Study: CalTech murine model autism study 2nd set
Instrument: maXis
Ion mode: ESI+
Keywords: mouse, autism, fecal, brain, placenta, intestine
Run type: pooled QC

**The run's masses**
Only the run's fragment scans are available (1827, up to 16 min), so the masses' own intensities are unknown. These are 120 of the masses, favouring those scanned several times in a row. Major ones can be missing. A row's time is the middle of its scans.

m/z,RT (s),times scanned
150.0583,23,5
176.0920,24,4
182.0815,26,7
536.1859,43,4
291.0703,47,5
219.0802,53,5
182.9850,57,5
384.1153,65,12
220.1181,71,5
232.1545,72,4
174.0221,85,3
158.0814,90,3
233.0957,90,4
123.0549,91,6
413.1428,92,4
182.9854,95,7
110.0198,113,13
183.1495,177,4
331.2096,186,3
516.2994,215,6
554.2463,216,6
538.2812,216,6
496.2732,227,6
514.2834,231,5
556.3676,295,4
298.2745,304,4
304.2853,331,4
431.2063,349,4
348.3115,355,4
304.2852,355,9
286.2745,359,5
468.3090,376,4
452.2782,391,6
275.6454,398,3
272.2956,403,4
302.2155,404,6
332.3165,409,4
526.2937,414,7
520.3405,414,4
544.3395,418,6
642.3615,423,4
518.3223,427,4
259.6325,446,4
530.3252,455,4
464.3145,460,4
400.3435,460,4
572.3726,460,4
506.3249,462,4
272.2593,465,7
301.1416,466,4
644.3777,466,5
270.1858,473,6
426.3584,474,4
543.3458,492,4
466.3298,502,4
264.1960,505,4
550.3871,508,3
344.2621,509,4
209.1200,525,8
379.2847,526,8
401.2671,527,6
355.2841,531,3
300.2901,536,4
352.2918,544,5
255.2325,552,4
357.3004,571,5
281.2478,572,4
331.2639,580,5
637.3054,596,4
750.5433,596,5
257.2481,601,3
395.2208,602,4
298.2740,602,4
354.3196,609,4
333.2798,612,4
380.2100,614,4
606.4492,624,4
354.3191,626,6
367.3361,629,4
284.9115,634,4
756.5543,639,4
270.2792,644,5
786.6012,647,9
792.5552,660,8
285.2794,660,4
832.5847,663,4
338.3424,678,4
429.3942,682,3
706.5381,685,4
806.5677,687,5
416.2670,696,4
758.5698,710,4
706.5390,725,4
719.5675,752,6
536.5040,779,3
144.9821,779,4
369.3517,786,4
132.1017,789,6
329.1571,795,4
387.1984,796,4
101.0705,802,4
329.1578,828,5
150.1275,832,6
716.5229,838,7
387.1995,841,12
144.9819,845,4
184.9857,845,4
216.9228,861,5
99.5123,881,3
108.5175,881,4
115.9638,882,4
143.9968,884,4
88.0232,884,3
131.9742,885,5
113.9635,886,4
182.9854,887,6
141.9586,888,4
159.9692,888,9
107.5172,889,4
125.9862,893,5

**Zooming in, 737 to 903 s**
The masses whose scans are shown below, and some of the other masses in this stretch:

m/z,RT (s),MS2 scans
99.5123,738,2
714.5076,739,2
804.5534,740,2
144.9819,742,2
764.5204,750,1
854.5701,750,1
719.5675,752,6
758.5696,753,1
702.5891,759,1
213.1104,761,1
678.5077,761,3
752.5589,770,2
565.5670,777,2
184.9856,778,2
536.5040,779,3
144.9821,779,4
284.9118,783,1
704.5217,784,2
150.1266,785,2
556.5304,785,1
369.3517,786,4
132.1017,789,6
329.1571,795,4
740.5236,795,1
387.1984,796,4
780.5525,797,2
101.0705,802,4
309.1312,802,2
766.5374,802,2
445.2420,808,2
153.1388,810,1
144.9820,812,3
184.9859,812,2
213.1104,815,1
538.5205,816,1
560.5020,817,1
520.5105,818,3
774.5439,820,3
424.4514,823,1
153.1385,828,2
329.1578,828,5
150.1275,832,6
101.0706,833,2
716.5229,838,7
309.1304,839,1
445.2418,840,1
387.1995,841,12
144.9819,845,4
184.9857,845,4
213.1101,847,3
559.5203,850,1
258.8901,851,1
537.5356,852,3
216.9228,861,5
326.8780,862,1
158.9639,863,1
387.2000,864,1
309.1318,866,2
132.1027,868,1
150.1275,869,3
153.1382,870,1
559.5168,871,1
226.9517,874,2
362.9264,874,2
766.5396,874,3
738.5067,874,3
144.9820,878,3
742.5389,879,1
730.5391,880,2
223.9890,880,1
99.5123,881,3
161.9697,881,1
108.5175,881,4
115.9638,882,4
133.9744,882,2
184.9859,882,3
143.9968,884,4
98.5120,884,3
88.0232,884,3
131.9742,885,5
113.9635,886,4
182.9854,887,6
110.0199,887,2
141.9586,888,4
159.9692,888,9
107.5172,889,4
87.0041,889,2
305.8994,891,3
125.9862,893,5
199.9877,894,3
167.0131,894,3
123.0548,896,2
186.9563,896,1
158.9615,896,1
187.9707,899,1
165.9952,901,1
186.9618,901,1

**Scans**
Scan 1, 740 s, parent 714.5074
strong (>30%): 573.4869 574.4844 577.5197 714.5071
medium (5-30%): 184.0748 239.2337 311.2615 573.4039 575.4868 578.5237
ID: The ion is C39H73NO8P+. Estimated probability 1.00. Class: Glycerophospholipids.
Fragment ions: m/z 714.5071 precursor; m/z 577.5197 C37H69O4+; m/z 574.4844 C36H64NO4+; m/z 573.4869 C37H65O4+; m/z 184.0748 C12H10NO+

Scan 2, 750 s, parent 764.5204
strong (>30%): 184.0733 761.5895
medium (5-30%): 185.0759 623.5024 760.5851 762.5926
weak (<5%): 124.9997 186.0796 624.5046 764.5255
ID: The ion is C43H75NO8P+. Estimated probability 0.99. Class: Glycerophospholipids.
Fragment ions: m/z 764.5255 precursor; m/z 184.0733 C5H15NO4P+; m/z 124.9997 C2H6O4P+

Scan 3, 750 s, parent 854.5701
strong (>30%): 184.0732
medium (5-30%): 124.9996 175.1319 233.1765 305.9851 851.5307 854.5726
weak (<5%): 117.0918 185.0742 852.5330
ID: phosphatidylcholine; PC 42:10; C50H80NO8P; [M+H]+.
Fragment ions: m/z 854.5726 precursor; m/z 184.0732 C5H15NO4P+; m/z 124.9996 C2H6O4P+; m/z 117.0918 C6H13O2+

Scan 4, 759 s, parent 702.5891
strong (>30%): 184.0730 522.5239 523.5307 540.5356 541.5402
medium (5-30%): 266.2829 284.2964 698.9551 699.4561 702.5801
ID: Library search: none. No confident formula. Mass differences fit C6H10O5 to 540.5356, C6H12O6 to 522.5239.

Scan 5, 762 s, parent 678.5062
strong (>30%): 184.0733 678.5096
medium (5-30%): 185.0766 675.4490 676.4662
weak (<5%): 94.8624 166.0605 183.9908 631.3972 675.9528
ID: PC 28:0, C36H72NO8P, [M+H]+; phosphatidylcholine by its class-specific fragments. Sum composition; the individual chains are not resolved.
Fragment ions: m/z 678.5096 precursor; m/z 184.0733 C5H15NO4P+

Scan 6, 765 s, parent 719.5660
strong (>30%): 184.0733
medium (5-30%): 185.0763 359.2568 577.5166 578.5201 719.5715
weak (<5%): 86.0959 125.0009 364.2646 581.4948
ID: Likely formula C39H79N2O7P ([M+H]+, ion C39H80N2O7P+). A better scan would help confirm this. Estimated probability 0.85.
Fragment ions: m/z 719.5715 precursor; m/z 359.2568 C23H35O3+; m/z 184.0733 C5H15NO4P+

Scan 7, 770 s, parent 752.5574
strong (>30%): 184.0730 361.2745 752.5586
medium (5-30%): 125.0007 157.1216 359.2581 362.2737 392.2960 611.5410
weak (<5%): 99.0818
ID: The ion is C43H79NO7P+. Estimated probability 0.98. Class: Glycerophospholipids.
Fragment ions: m/z 611.5410 C41H71O3+; m/z 392.2960 C27H38NO+; m/z 361.2745 C23H37O3+; m/z 359.2581 C23H35O3+; m/z 184.0730 C5H15NO4P+; m/z 157.1216 C9H17O2+; m/z 125.0007 C2H6O4P+

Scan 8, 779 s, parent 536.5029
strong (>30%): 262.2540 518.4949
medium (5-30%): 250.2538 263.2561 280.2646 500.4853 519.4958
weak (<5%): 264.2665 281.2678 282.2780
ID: Likely formula C34H65NO3 ([M+H]+, ion C34H66NO3+). Estimated probability 0.99. Class: Sphingolipids.
Fragment ions: m/z 518.4949 C34H64NO2+ loss of H2O; m/z 500.4853 C34H62NO+ loss of 2 H2O; m/z 280.2646 C18H34NO+; m/z 262.2540 C18H32N+; m/z 250.2538 C17H32N+

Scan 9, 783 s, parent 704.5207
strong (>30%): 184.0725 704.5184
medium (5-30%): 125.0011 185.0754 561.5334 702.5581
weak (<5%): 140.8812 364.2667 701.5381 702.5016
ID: phosphatidylcholine; PC 30:1; C38H74NO8P; [M+H]+. Only the total of carbons and double bonds is known.
Fragment ions: m/z 704.5184 precursor; m/z 184.0725 C5H15NO4P+

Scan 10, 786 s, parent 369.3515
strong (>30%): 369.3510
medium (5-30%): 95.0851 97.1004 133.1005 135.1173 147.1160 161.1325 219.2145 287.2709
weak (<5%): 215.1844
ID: The ion is C27H45+. Estimated probability 0.99. Class: Steroids and steroid derivatives.
Fragment ions: m/z 369.3510 precursor; m/z 161.1325 C12H17+; m/z 147.1160 C11H15+; m/z 135.1173 C10H15+; m/z 133.1005 C10H13+; m/z 97.1004 C7H13+; m/z 95.0851 C7H11+
Chance of each structure: 0.22 Cholesterol, CC(C)CCCC(C)C1CCC2C3CC=C4CC(O)CCC4(C)C3CCC12C as [M+H-H2O]+; 0.06 Cholesta-3,5-diene, CC(C)CCCC(C)C1CCC2C3CC=C4C=CCCC4(C)C3CCC12C as [M+H]+; 0.04 CC(C)=CCCC(C)C1CCC2C3CC=C4CCCCC4(C)C3CCC12C as [M+H]+; 0.03 CC(C)C(C)CCCC1CCC2C3CC=C4CC(O)CCC4(C)C3CCC12C as [M+H-H2O]+; 0.65 none of these

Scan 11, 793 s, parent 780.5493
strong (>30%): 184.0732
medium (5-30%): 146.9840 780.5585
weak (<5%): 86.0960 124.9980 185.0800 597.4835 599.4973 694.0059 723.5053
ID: Tentative composition C42H80NNaO8P+. Estimated probability 0.62. Class: Glycerophospholipids.
Fragment ions: m/z 780.5585 precursor; m/z 185.0800 C9H13O4+; m/z 146.9840 C4H4O4P+

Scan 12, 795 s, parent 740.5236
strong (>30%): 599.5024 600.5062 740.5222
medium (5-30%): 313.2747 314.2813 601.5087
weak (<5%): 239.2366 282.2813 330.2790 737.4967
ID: Level 3: PE 36:4 | C41H74NO8P | [M+H]+.
Fragment ions: m/z 740.5222 precursor; m/z 599.5024 C39H67O4+; m/z 313.2747 C19H37O3+

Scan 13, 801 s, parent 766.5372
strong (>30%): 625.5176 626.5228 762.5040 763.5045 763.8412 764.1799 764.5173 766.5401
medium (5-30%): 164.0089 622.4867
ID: Tentative composition C43H77NO8P+.

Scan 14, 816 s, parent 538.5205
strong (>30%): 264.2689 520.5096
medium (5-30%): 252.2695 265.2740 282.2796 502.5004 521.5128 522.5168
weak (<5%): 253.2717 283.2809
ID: Lipid: Cer 18:1;O2/16:0 (C34H67NO3, [M+H]+). Double-bond positions are not determined.
Fragment ions: m/z 520.5096 C34H66NO2+ loss of H2O; m/z 502.5004 C34H64NO+ loss of 2 H2O; m/z 282.2796 C18H36NO+; m/z 264.2689 C18H34N+; m/z 252.2695 C17H34N+

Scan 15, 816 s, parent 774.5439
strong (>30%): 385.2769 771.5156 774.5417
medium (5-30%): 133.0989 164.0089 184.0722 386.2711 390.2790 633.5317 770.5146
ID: Tentative composition C45H77NO7P+.

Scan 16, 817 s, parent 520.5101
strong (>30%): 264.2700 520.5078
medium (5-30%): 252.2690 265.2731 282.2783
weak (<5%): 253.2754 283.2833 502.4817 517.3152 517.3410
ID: Appears at about the same time as scan 14, and together they fit one molecule, C34H67NO3, as [M+H]+ there and [M+H-H2O]+ here. So this ion is probably C34H66NO2+.
Fragment ions: m/z 520.5078 precursor; m/z 282.2783 C18H36NO+; m/z 264.2700 C18H34N+; m/z 252.2690 C17H34N+

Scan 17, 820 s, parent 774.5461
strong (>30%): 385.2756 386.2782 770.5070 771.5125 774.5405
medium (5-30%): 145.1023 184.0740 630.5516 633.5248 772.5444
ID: The ion is C45H77NO7P+. A better scan would help confirm this.

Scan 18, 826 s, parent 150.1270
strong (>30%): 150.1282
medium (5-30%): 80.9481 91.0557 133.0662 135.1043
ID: Tentative composition C10H16N+. A better scan would help confirm this.

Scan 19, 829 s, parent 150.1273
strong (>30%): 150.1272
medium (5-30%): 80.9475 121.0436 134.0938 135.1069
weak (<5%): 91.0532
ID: The ion is C10H16N+. A better scan would help confirm this.

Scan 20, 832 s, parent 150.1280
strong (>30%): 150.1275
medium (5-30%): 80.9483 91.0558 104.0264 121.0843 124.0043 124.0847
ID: Tentative composition C10H16N+.

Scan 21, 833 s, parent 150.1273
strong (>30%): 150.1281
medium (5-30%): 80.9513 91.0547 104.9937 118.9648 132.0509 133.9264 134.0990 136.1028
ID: Tentative composition C10H16N+.

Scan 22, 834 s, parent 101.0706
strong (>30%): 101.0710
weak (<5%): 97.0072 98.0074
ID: Tentative composition C4H9N2O+. A better scan would help confirm this.

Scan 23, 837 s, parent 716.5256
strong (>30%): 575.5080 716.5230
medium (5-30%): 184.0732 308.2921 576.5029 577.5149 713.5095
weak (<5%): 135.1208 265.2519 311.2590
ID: The ion is C39H75NO8P+.

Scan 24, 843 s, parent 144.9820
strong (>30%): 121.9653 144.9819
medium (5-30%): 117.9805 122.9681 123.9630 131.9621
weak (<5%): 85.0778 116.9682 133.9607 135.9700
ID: Likely inorganic or metal-containing ion. Estimated probability 0.80.

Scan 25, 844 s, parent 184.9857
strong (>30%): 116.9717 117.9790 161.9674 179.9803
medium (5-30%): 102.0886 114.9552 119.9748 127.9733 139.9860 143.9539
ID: Likely inorganic or metal-containing ion. Estimated probability 0.80.

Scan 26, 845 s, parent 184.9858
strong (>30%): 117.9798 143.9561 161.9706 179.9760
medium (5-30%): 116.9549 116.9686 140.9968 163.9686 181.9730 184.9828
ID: Likely inorganic or metal-containing ion. Estimated probability 0.80.

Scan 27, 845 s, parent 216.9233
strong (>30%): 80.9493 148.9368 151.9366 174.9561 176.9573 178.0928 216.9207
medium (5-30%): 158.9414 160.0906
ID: Likely inorganic or metal-containing ion. Estimated probability 0.65.

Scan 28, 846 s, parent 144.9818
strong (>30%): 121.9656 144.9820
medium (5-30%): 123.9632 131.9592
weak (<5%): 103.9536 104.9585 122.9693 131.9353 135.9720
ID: Likely inorganic or metal-containing ion. Estimated probability 0.80.

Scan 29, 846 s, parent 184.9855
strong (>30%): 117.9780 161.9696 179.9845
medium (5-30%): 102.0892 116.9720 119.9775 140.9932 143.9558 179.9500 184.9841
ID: Likely inorganic or metal-containing ion. Estimated probability 0.80.

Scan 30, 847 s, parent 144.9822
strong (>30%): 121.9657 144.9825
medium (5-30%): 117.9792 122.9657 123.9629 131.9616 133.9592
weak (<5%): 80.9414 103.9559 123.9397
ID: Likely inorganic or metal-containing ion. Estimated probability 0.80.

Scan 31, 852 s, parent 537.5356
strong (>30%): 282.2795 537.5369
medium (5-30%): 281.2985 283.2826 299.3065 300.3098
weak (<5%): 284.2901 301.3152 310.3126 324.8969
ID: [M+H]+ of C34H68N2O2; a weak lead is N-[2-(hexadecanoylamino)ethyl]hexadecanamide, CCCCCCCCCCCCCCCC(=O)NCCNC(=O)CCCCCCCCCCCCCCC or something close to it. Estimated probability 0.67. Class: Fatty Acyls. A better scan would help confirm this.
Fragment ions: m/z 537.5369 precursor; m/z 299.3065 C18H39N2O+; m/z 282.2795 C18H36NO+

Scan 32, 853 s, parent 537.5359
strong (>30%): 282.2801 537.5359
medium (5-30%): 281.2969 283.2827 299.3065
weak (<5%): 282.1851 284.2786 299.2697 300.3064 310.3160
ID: [M+H]+ of C34H68N2O2; a weak lead is N-[2-(hexadecanoylamino)ethyl]hexadecanamide, CCCCCCCCCCCCCCCC(=O)NCCNC(=O)CCCCCCCCCCCCCCC or something close to it. Estimated probability 0.51. Class: Fatty Acyls.
Fragment ions: m/z 537.5359 precursor; m/z 299.3065 C18H39N2O+; m/z 282.2801 C18H36NO+
Chance of each structure for C34H68N2O2 [M+H]+: 0.40 N-[2-(hexadecanoylamino)ethyl]hexadecanamide, CCCCCCCCCCCCCCCC(=O)NCCNC(=O)CCCCCCCCCCCCCCC; 0.60 none of these

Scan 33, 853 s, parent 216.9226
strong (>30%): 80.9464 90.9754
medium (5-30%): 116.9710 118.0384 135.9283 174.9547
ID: Likely inorganic or metal-containing ion. Estimated probability 0.65.

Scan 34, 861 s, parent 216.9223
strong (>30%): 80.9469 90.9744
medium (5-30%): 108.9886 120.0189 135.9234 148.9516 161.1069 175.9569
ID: Likely inorganic or metal-containing ion. Estimated probability 0.65.

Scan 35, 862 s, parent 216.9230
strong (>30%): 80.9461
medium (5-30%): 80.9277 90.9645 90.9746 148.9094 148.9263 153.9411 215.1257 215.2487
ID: Likely inorganic or metal-containing ion. Estimated probability 0.65.

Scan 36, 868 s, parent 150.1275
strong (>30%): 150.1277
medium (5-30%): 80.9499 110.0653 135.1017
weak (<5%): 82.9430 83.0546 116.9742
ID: Tentative composition C10H16N+. A better scan would help confirm this.

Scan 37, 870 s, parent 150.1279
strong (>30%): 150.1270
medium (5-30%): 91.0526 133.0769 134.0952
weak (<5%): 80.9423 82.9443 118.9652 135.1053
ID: Tentative composition C10H16N+.

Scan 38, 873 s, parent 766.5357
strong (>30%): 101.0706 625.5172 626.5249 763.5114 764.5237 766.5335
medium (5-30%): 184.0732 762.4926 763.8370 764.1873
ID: Precursor ion composition C43H77NO8P+; no structure assigned.
Fragment ions: m/z 766.5335 precursor; m/z 626.5249 C37H73NO4P+; m/z 184.0732 C5H15NO4P+

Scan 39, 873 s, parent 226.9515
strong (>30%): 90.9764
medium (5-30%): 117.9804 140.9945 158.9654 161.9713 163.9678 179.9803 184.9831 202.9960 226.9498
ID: Likely salt cluster ion. Estimated probability 0.80.

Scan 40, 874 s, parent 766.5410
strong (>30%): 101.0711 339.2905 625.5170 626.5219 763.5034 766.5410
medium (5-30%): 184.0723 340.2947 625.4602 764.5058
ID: The ion is C43H77NO8P+.

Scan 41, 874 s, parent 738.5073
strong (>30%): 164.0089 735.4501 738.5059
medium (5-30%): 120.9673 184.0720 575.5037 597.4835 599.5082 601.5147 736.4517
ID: Tentative composition C41H73NO8P+. A better scan would help confirm this.

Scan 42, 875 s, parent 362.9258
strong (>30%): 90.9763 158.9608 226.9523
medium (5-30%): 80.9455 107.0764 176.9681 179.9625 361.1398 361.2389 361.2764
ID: Likely salt cluster ion. Estimated probability 0.80.

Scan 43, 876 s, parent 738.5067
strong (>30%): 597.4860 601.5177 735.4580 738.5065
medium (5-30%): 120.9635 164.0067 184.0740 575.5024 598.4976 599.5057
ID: Tentative composition C41H73NO8P+.

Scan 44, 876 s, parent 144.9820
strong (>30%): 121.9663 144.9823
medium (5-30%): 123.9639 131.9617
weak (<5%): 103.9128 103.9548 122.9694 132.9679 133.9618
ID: Likely inorganic or metal-containing ion. Estimated probability 0.80.

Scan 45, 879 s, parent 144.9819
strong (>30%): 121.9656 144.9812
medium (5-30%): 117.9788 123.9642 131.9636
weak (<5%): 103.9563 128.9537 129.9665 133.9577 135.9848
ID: Likely inorganic or metal-containing ion. Estimated probability 0.80.

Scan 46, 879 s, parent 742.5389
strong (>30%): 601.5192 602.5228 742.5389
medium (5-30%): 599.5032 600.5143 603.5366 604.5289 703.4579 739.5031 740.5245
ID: PE 36:3, C41H76NO8P, [M+H]+; phosphatidylethanolamine by its class-specific fragments.
Fragment ions: m/z 742.5389 precursor; m/z 603.5366 C39H71O4+; m/z 601.5192 C39H69O4+; m/z 600.5143 C35H71NO4P+; m/z 599.5032 C39H67O4+

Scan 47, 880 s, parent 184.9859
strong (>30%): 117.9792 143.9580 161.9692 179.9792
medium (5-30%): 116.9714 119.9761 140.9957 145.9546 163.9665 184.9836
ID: Likely inorganic or metal-containing ion. Estimated probability 0.80.

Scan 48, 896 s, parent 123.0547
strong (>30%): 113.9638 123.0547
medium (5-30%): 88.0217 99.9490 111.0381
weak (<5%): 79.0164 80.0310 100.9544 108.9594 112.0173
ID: Tentative composition C6H7N2O+. A better scan would help confirm this.

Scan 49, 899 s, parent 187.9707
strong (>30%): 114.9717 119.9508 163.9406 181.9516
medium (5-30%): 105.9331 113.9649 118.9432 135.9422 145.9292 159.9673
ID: Likely inorganic or metal-containing ion. Estimated probability 0.80.

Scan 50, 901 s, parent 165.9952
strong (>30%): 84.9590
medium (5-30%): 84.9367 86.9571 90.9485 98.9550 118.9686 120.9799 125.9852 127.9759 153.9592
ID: Likely inorganic or metal-containing ion. Estimated probability 0.65.

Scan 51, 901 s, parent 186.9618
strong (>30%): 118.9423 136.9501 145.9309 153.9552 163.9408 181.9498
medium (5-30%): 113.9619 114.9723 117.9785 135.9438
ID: Likely inorganic or metal-containing ion. Estimated probability 0.65.

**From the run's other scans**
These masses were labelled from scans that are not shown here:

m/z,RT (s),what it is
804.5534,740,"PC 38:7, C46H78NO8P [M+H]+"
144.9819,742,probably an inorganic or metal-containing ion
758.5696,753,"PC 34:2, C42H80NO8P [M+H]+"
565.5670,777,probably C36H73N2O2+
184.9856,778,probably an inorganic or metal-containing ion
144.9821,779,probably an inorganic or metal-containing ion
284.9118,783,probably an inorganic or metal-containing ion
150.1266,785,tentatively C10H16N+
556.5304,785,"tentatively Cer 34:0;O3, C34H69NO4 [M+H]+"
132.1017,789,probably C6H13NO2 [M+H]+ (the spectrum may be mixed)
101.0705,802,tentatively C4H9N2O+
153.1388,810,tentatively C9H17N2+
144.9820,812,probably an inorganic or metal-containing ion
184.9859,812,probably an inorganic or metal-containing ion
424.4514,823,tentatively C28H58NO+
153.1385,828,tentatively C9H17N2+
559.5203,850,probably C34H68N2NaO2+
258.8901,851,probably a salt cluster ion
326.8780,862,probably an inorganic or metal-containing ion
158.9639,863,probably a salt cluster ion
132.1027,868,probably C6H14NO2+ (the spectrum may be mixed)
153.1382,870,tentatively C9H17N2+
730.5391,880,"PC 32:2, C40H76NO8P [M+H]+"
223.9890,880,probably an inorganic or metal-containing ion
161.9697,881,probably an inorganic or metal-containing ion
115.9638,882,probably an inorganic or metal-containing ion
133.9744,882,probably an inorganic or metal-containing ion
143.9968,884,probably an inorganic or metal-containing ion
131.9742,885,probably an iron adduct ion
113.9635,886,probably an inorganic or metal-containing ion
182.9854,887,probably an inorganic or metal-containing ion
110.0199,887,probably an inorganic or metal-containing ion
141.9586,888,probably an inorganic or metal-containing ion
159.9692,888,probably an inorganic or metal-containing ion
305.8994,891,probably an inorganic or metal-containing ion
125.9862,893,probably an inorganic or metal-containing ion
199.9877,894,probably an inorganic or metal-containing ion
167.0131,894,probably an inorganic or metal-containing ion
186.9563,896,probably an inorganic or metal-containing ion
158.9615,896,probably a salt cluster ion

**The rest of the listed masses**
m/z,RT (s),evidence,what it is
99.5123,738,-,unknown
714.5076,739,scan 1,C39H73NO8P+
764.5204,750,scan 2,C43H75NO8P+
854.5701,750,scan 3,"PC 42:10, C50H80NO8P [M+H]+"
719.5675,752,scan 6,probably C39H79N2O7P [M+H]+
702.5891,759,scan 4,unknown
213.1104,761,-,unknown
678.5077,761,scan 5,"PC 28:0, C36H72NO8P [M+H]+"
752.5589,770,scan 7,C43H79NO7P+
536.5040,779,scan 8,probably C34H65NO3 [M+H]+
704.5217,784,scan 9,"PC 30:1, C38H74NO8P [M+H]+"
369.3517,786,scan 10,C27H45+
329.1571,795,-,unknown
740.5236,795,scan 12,"PE 36:4, C41H74NO8P [M+H]+"
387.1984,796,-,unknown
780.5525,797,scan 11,tentatively C42H80NNaO8P+
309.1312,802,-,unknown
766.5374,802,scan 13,tentatively C43H77NO8P+
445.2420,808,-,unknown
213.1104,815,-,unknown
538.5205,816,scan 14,"Cer 18:1;O2/16:0, C34H67NO3 [M+H]+"
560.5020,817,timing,probably [M+Na]+ of the molecule that gives 538.5205 (Cer 18:1;O2/16:0)
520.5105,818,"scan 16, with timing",probably [M+H-H2O]+ of the molecule that gives 538.5205 (Cer 18:1;O2/16:0)
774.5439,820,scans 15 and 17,tentatively C45H77NO7P+
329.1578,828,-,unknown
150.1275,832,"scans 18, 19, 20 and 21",tentatively C10H16N+
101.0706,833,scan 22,tentatively C4H9N2O+
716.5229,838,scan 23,probably C39H75NO8P+
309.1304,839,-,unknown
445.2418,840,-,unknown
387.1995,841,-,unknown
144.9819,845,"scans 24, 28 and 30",probably an inorganic or metal-containing ion
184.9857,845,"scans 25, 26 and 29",probably an inorganic or metal-containing ion
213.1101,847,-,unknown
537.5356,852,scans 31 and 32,"tentatively N-[2-(hexadecanoylamino)ethyl]hexadecanamide or an isomer, C34H68N2O2 [M+H]+, usually a lab contaminant"
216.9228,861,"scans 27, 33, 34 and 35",probably an inorganic or metal-containing ion
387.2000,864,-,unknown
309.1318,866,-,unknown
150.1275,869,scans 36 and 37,tentatively C10H16N+
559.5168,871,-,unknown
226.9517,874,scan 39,probably a salt cluster ion
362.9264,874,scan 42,probably a salt cluster ion
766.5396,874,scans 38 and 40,C43H77NO8P+
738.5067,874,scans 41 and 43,tentatively C41H73NO8P+
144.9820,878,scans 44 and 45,probably an inorganic or metal-containing ion
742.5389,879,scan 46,"PE 36:3, C41H76NO8P [M+H]+"
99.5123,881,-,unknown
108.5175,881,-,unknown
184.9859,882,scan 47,probably an inorganic or metal-containing ion
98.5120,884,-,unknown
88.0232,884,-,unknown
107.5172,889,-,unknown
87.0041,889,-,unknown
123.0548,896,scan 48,tentatively C6H7N2O+
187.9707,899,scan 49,probably an inorganic or metal-containing ion
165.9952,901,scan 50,probably an inorganic or metal-containing ion
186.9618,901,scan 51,probably an inorganic or metal-containing ion

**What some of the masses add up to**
- At 816 s, 3 masses probably come from one molecule, Cer 18:1;O2/16:0 (C34H67NO3): 538.5205 [M+H]+, 560.5020 [M+Na]+ and 520.5105 [M+H-H2O]+.